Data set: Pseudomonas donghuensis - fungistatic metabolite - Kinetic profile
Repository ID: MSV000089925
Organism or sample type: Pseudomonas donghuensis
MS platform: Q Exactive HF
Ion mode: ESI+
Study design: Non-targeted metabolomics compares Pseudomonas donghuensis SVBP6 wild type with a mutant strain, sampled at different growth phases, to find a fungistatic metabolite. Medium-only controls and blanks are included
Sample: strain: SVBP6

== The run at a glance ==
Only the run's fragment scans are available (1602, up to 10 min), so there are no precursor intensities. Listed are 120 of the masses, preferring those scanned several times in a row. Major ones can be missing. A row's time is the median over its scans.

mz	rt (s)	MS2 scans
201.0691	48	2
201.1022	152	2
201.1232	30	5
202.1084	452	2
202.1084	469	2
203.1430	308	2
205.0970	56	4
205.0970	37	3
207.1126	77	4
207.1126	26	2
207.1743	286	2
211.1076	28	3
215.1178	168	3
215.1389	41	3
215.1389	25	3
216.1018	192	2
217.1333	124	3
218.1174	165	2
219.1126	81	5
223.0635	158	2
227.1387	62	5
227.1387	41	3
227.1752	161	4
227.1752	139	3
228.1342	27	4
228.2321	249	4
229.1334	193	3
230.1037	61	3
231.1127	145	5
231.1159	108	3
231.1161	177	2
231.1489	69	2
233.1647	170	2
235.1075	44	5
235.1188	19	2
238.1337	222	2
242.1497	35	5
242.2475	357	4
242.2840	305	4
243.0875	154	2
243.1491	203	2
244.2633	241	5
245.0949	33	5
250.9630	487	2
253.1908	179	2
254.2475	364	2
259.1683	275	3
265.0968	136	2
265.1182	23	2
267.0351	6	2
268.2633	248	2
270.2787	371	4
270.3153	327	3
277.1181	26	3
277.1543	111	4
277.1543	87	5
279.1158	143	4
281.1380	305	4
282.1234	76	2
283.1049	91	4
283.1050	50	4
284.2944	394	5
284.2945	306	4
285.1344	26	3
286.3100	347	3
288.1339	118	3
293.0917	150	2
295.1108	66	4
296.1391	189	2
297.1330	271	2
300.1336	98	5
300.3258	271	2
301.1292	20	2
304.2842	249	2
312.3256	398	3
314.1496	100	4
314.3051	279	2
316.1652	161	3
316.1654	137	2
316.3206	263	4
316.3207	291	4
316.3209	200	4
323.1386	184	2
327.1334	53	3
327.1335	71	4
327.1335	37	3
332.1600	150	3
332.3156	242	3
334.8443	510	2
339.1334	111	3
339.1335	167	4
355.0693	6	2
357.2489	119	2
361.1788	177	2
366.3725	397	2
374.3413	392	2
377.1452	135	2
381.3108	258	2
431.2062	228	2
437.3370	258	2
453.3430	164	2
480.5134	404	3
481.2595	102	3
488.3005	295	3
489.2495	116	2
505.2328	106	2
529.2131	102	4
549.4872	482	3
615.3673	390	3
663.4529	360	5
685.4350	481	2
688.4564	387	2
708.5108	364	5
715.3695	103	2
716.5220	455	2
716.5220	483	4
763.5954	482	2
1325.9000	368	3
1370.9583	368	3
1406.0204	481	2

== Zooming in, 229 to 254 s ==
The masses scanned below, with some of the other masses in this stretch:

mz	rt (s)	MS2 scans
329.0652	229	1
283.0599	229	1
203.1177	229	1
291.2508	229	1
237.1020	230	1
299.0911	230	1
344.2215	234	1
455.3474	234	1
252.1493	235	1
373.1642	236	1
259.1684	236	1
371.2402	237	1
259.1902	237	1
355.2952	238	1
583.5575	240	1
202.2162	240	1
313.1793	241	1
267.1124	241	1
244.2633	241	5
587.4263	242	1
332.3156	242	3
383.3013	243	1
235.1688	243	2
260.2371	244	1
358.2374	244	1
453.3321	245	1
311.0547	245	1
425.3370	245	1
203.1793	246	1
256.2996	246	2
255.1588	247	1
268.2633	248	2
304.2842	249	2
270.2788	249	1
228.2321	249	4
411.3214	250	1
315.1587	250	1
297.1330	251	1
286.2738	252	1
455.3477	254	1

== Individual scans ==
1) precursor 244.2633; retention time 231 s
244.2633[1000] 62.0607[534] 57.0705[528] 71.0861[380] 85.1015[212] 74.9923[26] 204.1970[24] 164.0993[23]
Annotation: C15H34NO+; most likely C15H33NO as [M+H]+. No structure assigned. (p = 0.99).
Annotated peaks:
57.0705: C4H9+ (loss of C11H25NO)
62.0607: C2H8NO+ (loss of C13H26)
71.0861: C5H11+ (loss of C10H23NO)
85.1015: C6H13+ (loss of C9H21NO)
244.2633: C15H34NO+ (precursor)
Chance of each structure for C15H33NO [M+H]+:
2-(tridecan-2-ylamino)ethanol, CCCCCCCCCCCC(C)NCCO: 0.16
none of these: 0.84

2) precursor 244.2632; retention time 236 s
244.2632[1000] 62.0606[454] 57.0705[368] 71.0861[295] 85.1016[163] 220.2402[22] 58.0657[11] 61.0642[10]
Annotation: C15H34NO+; most likely C15H33NO as [M+H]+. No structure assigned. (p = 0.99).
Annotated peaks:
57.0705: C4H9+ (loss of C11H25NO)
62.0606: C2H8NO+ (loss of C13H26)
71.0861: C5H11+ (loss of C10H23NO)
85.1016: C6H13+ (loss of C9H21NO)
244.2632: C15H34NO+ (precursor)
Chance of each structure for C15H33NO [M+H]+:
2-(tridecan-2-ylamino)ethanol, CCCCCCCCCCCC(C)NCCO: 0.16
none of these: 0.84

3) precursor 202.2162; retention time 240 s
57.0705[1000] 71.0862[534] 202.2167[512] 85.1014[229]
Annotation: Ion formula C12H28NO+; adduct and structure open. (p = 1.00).
Annotated peaks:
57.0705: C4H9+ (loss of C8H19NO)
71.0862: C5H11+ (loss of C7H17NO)
85.1014: C6H13+ (loss of C6H15NO)
202.2167: C12H28NO+ (precursor)

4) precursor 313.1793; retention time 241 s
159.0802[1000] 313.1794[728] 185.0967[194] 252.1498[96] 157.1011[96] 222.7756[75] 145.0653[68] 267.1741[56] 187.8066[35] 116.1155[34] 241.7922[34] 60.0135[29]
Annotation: Ion formula C20H25O3+; adduct and structure open. (p = 1.00).
Annotated peaks:
145.0653: C10H9O+ (loss of C10H16O2)
157.1011: C12H13+ (loss of C8H12O3)
159.0802: C11H11O+ (loss of C9H14O2)
185.0967: C13H13O+ (loss of C7H12O2)
267.1741: C19H23O+ (loss of CH2O2)
313.1794: C20H25O3+ (precursor)

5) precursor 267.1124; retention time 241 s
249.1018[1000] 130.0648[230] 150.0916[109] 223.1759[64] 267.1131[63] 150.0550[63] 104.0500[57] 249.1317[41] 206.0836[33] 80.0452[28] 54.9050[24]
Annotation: C16H15N2O2+; most likely C16H14N2O2 as [M+H]+. No structure assigned. (p = 0.98).
Annotated peaks:
104.0500: C7H6N+ (loss of C9H9NO2)
130.0648: C9H8N+ (loss of C7H7NO2)
150.0550: C8H8NO2+ (loss of C8H7N)
249.1018: C16H13N2O+ (loss of H2O)
267.1131: C16H15N2O2+ (precursor)
Chance of each structure for C16H14N2O2 [M+H]+:
2-(1H-indol-3-ylmethylamino)benzoic acid, O=C(O)c1ccccc1NCc1c[nH]c2ccccc12: 0.14
none of these: 0.86

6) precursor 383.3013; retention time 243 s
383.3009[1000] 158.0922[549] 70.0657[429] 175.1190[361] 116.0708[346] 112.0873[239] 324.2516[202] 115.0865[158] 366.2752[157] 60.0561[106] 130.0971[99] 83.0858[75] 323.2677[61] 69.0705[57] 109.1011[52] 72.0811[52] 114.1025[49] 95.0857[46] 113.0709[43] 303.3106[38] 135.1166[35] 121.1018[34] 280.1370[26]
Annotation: C20H39N4O3+; most likely C20H38N4O3 as [M+H]+. No structure assigned. (p = 0.97). Class: Carboxylic acids and derivatives.
Annotated peaks:
69.0705: C5H9+
70.0657: C4H8N+
72.0811: C4H10N+
83.0858: C6H11+
95.0857: C7H11+
109.1011: C8H13+
112.0873: C5H10N3+
113.0709: C5H9N2O+
114.1025: C5H12N3+
115.0865: C5H11N2O+
116.0708: C5H10NO2+
121.1018: C9H13+
130.0971: C5H12N3O+
135.1166: C10H15+
158.0922: C6H12N3O2+
175.1190: C6H15N4O2+
324.2516: C17H32N4O2+•
366.2752: C20H36N3O3+ (loss of NH3)
383.3009: C20H39N4O3+ (precursor)

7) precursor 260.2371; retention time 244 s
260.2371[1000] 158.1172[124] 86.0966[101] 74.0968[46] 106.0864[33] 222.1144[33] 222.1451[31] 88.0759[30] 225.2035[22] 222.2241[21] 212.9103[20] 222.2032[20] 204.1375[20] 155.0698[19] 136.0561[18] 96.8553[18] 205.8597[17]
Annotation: Low-mass fragments fit 86.0966 C5H12N+, 74.0968 C4H12N+. Commonly read as 86.0966 (leucine or isoleucine immonium), though other structures fit.

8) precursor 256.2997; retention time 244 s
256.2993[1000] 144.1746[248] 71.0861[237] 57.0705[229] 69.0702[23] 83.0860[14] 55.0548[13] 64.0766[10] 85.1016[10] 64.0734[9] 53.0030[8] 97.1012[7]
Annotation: Ion formula C17H38N+; adduct and structure open. (p = 1.00). Class: Organonitrogen compounds.
Annotated peaks:
55.0548: C4H7+
57.0705: C4H9+ (loss of C13H29N)
69.0702: C5H9+
71.0861: C5H11+ (loss of C12H27N)
83.0860: C6H11+
144.1746: C9H22N+ (loss of C8H16)
256.2993: C17H38N+ (precursor)

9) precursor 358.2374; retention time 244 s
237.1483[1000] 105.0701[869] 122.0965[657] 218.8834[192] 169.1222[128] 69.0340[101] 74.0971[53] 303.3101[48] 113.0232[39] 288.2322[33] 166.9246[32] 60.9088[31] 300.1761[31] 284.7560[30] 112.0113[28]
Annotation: Ion formula C22H32NO3+; adduct and structure open. (p = 0.98).
Annotated peaks:
69.0340: C4H5O+
74.0971: C4H12N+
105.0701: C8H9+
122.0965: C8H12N+
169.1222: C10H17O2+ (loss of C12H15NO)
237.1483: C14H21O3+ (loss of C8H11N)

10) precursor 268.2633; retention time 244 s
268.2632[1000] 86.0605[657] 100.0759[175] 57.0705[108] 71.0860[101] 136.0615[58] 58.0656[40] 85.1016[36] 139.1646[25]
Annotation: Ion formula C17H34NO+; adduct and structure open. (p = 1.00).
Annotated peaks:
57.0705: C4H9+
58.0656: C3H8N+
71.0860: C5H11+ (loss of C12H23NO)
85.1016: C6H13+ (loss of C11H21NO)
86.0605: C4H8NO+ (loss of C13H26)
100.0759: C5H10NO+ (loss of C12H24)
268.2632: C17H34NO+ (precursor)

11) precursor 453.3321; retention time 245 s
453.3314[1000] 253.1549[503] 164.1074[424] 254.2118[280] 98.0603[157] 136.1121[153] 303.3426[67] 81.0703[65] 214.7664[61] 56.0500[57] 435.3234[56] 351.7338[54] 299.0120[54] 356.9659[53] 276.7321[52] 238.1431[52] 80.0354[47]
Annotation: Ion formula C25H45N2O5+; adduct and structure open. (p = 0.96).
Annotated peaks:
56.0500: C3H6N+
81.0703: C6H9+
98.0603: C5H8NO+
136.1121: C9H14N+
164.1074: C10H14NO+
238.1431: C13H20NO3+
253.1549: C13H21N2O3+
254.2118: C15H28NO2+ (loss of C10H17NO3)
453.3314: C25H45N2O5+ (precursor)

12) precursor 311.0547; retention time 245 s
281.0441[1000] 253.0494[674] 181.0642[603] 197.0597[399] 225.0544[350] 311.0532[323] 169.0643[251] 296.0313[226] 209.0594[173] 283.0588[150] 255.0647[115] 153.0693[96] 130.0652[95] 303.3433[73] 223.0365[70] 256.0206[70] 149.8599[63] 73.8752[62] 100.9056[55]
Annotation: C17H11O6+; most likely C17H10O6 as [M+H]+. No structure assigned. (p = 0.94).
Annotated peaks:
181.0642: C13H9O+ (loss of C4H2O5)
197.0597: C13H9O2+ (loss of C4H2O4)
209.0594: C14H9O2+ (loss of C3H2O4)
225.0544: C14H9O3+ (loss of C3H2O3)
253.0494: C15H9O4+ (loss of C2H2O2)
255.0647: C15H11O4+ (loss of C2O2)
281.0441: C16H9O5+ (loss of CH2O)
311.0532: C17H11O6+ (precursor)
Chance of each structure for C17H10O6 [M+H]+:
Flemichapparin C, COc1ccc2c(c1)oc(=O)c1c3cc4c(cc3oc21)OCO4: 0.12
Cc1c(O)ccc2c1oc(=O)c1c3cc4c(cc3oc21)OCO4 (in silico): 0.05
Cc1ccc2c(c1)oc(=O)c1c3cc4c(c(O)c3oc21)OCO4 (in silico): 0.04
Cc1cc2c(cc1O)oc(=O)c1c3cc4c(cc3oc21)OCO4 (in silico): 0.04
COc1cccc2c1c(O)c1c3c(cc4c(c32)OCO4)C(=O)O1: 0.04
none of these: 0.71

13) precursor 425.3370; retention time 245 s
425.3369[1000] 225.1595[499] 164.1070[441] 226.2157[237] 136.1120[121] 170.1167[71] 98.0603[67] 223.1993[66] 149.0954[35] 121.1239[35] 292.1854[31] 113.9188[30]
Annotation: Best ion formula, uncertain: C24H45N2O4+. (p = 0.78).
Annotated peaks:
98.0603: C5H8NO+
136.1120: C9H14N+
149.0954: C10H13O+
164.1070: C10H14NO+
170.1167: C9H16NO2+
225.1595: C12H21N2O2+
226.2157: C14H28NO+ (loss of C10H17NO3)
425.3369: C24H45N2O4+ (precursor)

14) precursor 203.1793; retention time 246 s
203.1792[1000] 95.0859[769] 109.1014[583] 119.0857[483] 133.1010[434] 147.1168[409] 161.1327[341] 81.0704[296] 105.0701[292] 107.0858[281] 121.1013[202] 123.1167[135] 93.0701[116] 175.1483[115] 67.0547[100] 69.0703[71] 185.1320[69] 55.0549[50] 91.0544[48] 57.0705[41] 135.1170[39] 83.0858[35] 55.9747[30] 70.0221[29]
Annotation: Ion formula C15H23+; adduct and structure open. (p = 1.00).
Annotated peaks:
55.0549: C4H7+ (loss of C11H16)
57.0705: C4H9+ (loss of C11H14)
67.0547: C5H7+ (loss of C10H16)
69.0703: C5H9+ (loss of C10H14)
81.0704: C6H9+ (loss of C9H14)
83.0858: C6H11+ (loss of C9H12)
91.0544: C7H7+ (loss of C8H16)
93.0701: C7H9+ (loss of C8H14)
95.0859: C7H11+ (loss of C8H12)
105.0701: C8H9+ (loss of C7H14)
107.0858: C8H11+ (loss of C7H12)
109.1014: C8H13+ (loss of C7H10)
119.0857: C9H11+ (loss of C6H12)
121.1013: C9H13+ (loss of C6H10)
123.1167: C9H15+ (loss of C6H8)
133.1010: C10H13+ (loss of C5H10)
135.1170: C10H15+ (loss of C5H8)
147.1168: C11H15+ (loss of C4H8)
161.1327: C12H17+ (loss of C3H6)
175.1483: C13H19+ (loss of C2H4)
203.1792: C15H23+ (precursor)

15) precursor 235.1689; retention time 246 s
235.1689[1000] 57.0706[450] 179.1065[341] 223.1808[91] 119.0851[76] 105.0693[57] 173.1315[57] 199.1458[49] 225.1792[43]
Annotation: C15H23O2+; most likely C15H22O2 as [M+H]+. No structure assigned. (p = 0.97).
Annotated peaks:
57.0706: C4H9+ (loss of C11H14O2)
105.0693: C8H9+ (loss of C7H14O2)
119.0851: C9H11+ (loss of C6H12O2)
179.1065: C11H15O2+ (loss of C4H8)
235.1689: C15H23O2+ (precursor)
Chance of each structure for C15H22O2 [M+H]+:
3,5-Ditert-butyl-4-hydroxybenzaldehyde, CC(C)(C)c1cc(C=O)cc(C(C)(C)C)c1O: 0.35
none of these: 0.65

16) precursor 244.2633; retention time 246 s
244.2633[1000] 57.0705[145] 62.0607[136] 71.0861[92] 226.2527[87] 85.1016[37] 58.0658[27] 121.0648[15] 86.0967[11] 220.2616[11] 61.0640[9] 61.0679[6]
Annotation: C15H34NO+; most likely C15H33NO as [M+H]+. No structure assigned. (p = 0.96).
Annotated peaks:
57.0705: C4H9+ (loss of C11H25NO)
58.0658: C3H8N+ (loss of C12H26O)
61.0640: C3H9O+ (loss of C12H25N)
62.0607: C2H8NO+ (loss of C13H26)
71.0861: C5H11+ (loss of C10H23NO)
85.1016: C6H13+ (loss of C9H21NO)
86.0967: C5H12N+ (loss of C10H22O)
226.2527: C15H32N+ (loss of H2O)
244.2633: C15H34NO+ (precursor)
Chance of each structure for C15H33NO [M+H]+:
2-(tridecan-2-ylamino)ethanol, CCCCCCCCCCCC(C)NCCO: 0.15
none of these: 0.85

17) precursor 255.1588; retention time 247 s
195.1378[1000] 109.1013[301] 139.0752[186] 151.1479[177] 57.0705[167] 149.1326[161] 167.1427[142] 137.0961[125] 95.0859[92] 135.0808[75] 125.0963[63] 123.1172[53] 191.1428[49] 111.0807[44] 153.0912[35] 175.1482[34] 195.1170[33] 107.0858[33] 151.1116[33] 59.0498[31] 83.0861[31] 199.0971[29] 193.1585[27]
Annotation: C14H23O4+; most likely C14H22O4 as [M+H]+. No structure assigned. (p = 0.91).
Annotated peaks:
57.0705: C4H9+ (loss of C10H14O4)
95.0859: C7H11+ (loss of C7H12O4)
109.1013: C8H13+ (loss of C6H10O4)
111.0807: C7H11O+ (loss of C7H12O3)
123.1172: C9H15+ (loss of C5H8O4)
125.0963: C8H13O+ (loss of C6H10O3)
135.0808: C9H11O+ (loss of C5H12O3)
137.0961: C9H13O+ (loss of C5H10O3)
139.0752: C8H11O2+ (loss of C6H12O2)
149.1326: C11H17+ (loss of C3H6O4)
151.1479: C11H19+ (loss of C3H4O4)
167.1427: C11H19O+ (loss of C3H4O3)
191.1428: C13H19O+ (loss of CH2O2 + H2O)
195.1378: C12H19O2+ (loss of C2H4O2)

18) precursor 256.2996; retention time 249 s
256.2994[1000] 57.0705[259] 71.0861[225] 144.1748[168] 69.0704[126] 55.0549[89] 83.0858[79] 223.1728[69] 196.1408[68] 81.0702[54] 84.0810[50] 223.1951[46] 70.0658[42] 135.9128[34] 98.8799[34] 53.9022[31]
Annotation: Ion formula C17H38N+; adduct and structure open. A better scan would help confirm this. (p = 0.90).
Annotated peaks:
55.0549: C4H7+
57.0705: C4H9+ (loss of C13H29N)
69.0704: C5H9+
71.0861: C5H11+ (loss of C12H27N)
83.0858: C6H11+
144.1748: C9H22N+ (loss of C8H16)
256.2994: C17H38N+ (precursor)

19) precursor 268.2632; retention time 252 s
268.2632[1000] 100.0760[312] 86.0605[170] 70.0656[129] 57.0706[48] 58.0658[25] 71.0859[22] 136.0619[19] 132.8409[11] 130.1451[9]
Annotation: Ion formula C17H34NO+; adduct and structure open. (p = 1.00).
Annotated peaks:
57.0706: C4H9+
58.0658: C3H8N+
70.0656: C4H8N+ (loss of C13H26O)
71.0859: C5H11+ (loss of C12H23NO)
86.0605: C4H8NO+ (loss of C13H26)
100.0760: C5H10NO+ (loss of C12H24)
268.2632: C17H34NO+ (precursor)

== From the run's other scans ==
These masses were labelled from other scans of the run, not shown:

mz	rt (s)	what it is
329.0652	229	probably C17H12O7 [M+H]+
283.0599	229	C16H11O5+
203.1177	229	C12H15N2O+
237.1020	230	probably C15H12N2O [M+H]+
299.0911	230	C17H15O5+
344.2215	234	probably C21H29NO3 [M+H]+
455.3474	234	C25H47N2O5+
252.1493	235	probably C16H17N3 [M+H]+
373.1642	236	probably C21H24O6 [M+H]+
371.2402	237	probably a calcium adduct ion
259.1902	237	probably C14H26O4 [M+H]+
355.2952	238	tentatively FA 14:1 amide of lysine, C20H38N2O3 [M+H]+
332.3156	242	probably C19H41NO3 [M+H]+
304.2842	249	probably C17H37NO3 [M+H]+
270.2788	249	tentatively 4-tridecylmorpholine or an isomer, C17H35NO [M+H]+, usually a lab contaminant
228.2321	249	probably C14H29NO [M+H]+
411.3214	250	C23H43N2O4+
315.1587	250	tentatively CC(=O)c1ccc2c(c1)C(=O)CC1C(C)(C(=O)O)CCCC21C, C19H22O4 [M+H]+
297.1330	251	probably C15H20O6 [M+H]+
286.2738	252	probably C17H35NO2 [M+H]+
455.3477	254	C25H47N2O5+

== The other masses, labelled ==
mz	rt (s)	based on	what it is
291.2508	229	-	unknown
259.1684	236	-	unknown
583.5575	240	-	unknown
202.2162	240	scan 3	C12H28NO+
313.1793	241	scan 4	C20H25O3+
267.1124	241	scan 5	probably C16H14N2O2 [M+H]+
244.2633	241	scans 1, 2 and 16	probably C15H33NO [M+H]+
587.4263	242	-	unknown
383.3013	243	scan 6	probably C20H38N4O3 [M+H]+
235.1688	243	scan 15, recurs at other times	probably C15H22O2 [M+H]+ (perhaps background, or a peak's tail)
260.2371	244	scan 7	unknown
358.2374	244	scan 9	C22H32NO3+
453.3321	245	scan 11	C25H45N2O5+
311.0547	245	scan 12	probably C17H10O6 [M+H]+
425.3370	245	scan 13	tentatively C24H45N2O4+
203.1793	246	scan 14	C15H23+
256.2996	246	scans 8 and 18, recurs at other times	C17H38N+ (perhaps background, or a peak's tail)
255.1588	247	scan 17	probably C14H22O4 [M+H]+
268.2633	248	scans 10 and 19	C17H34NO+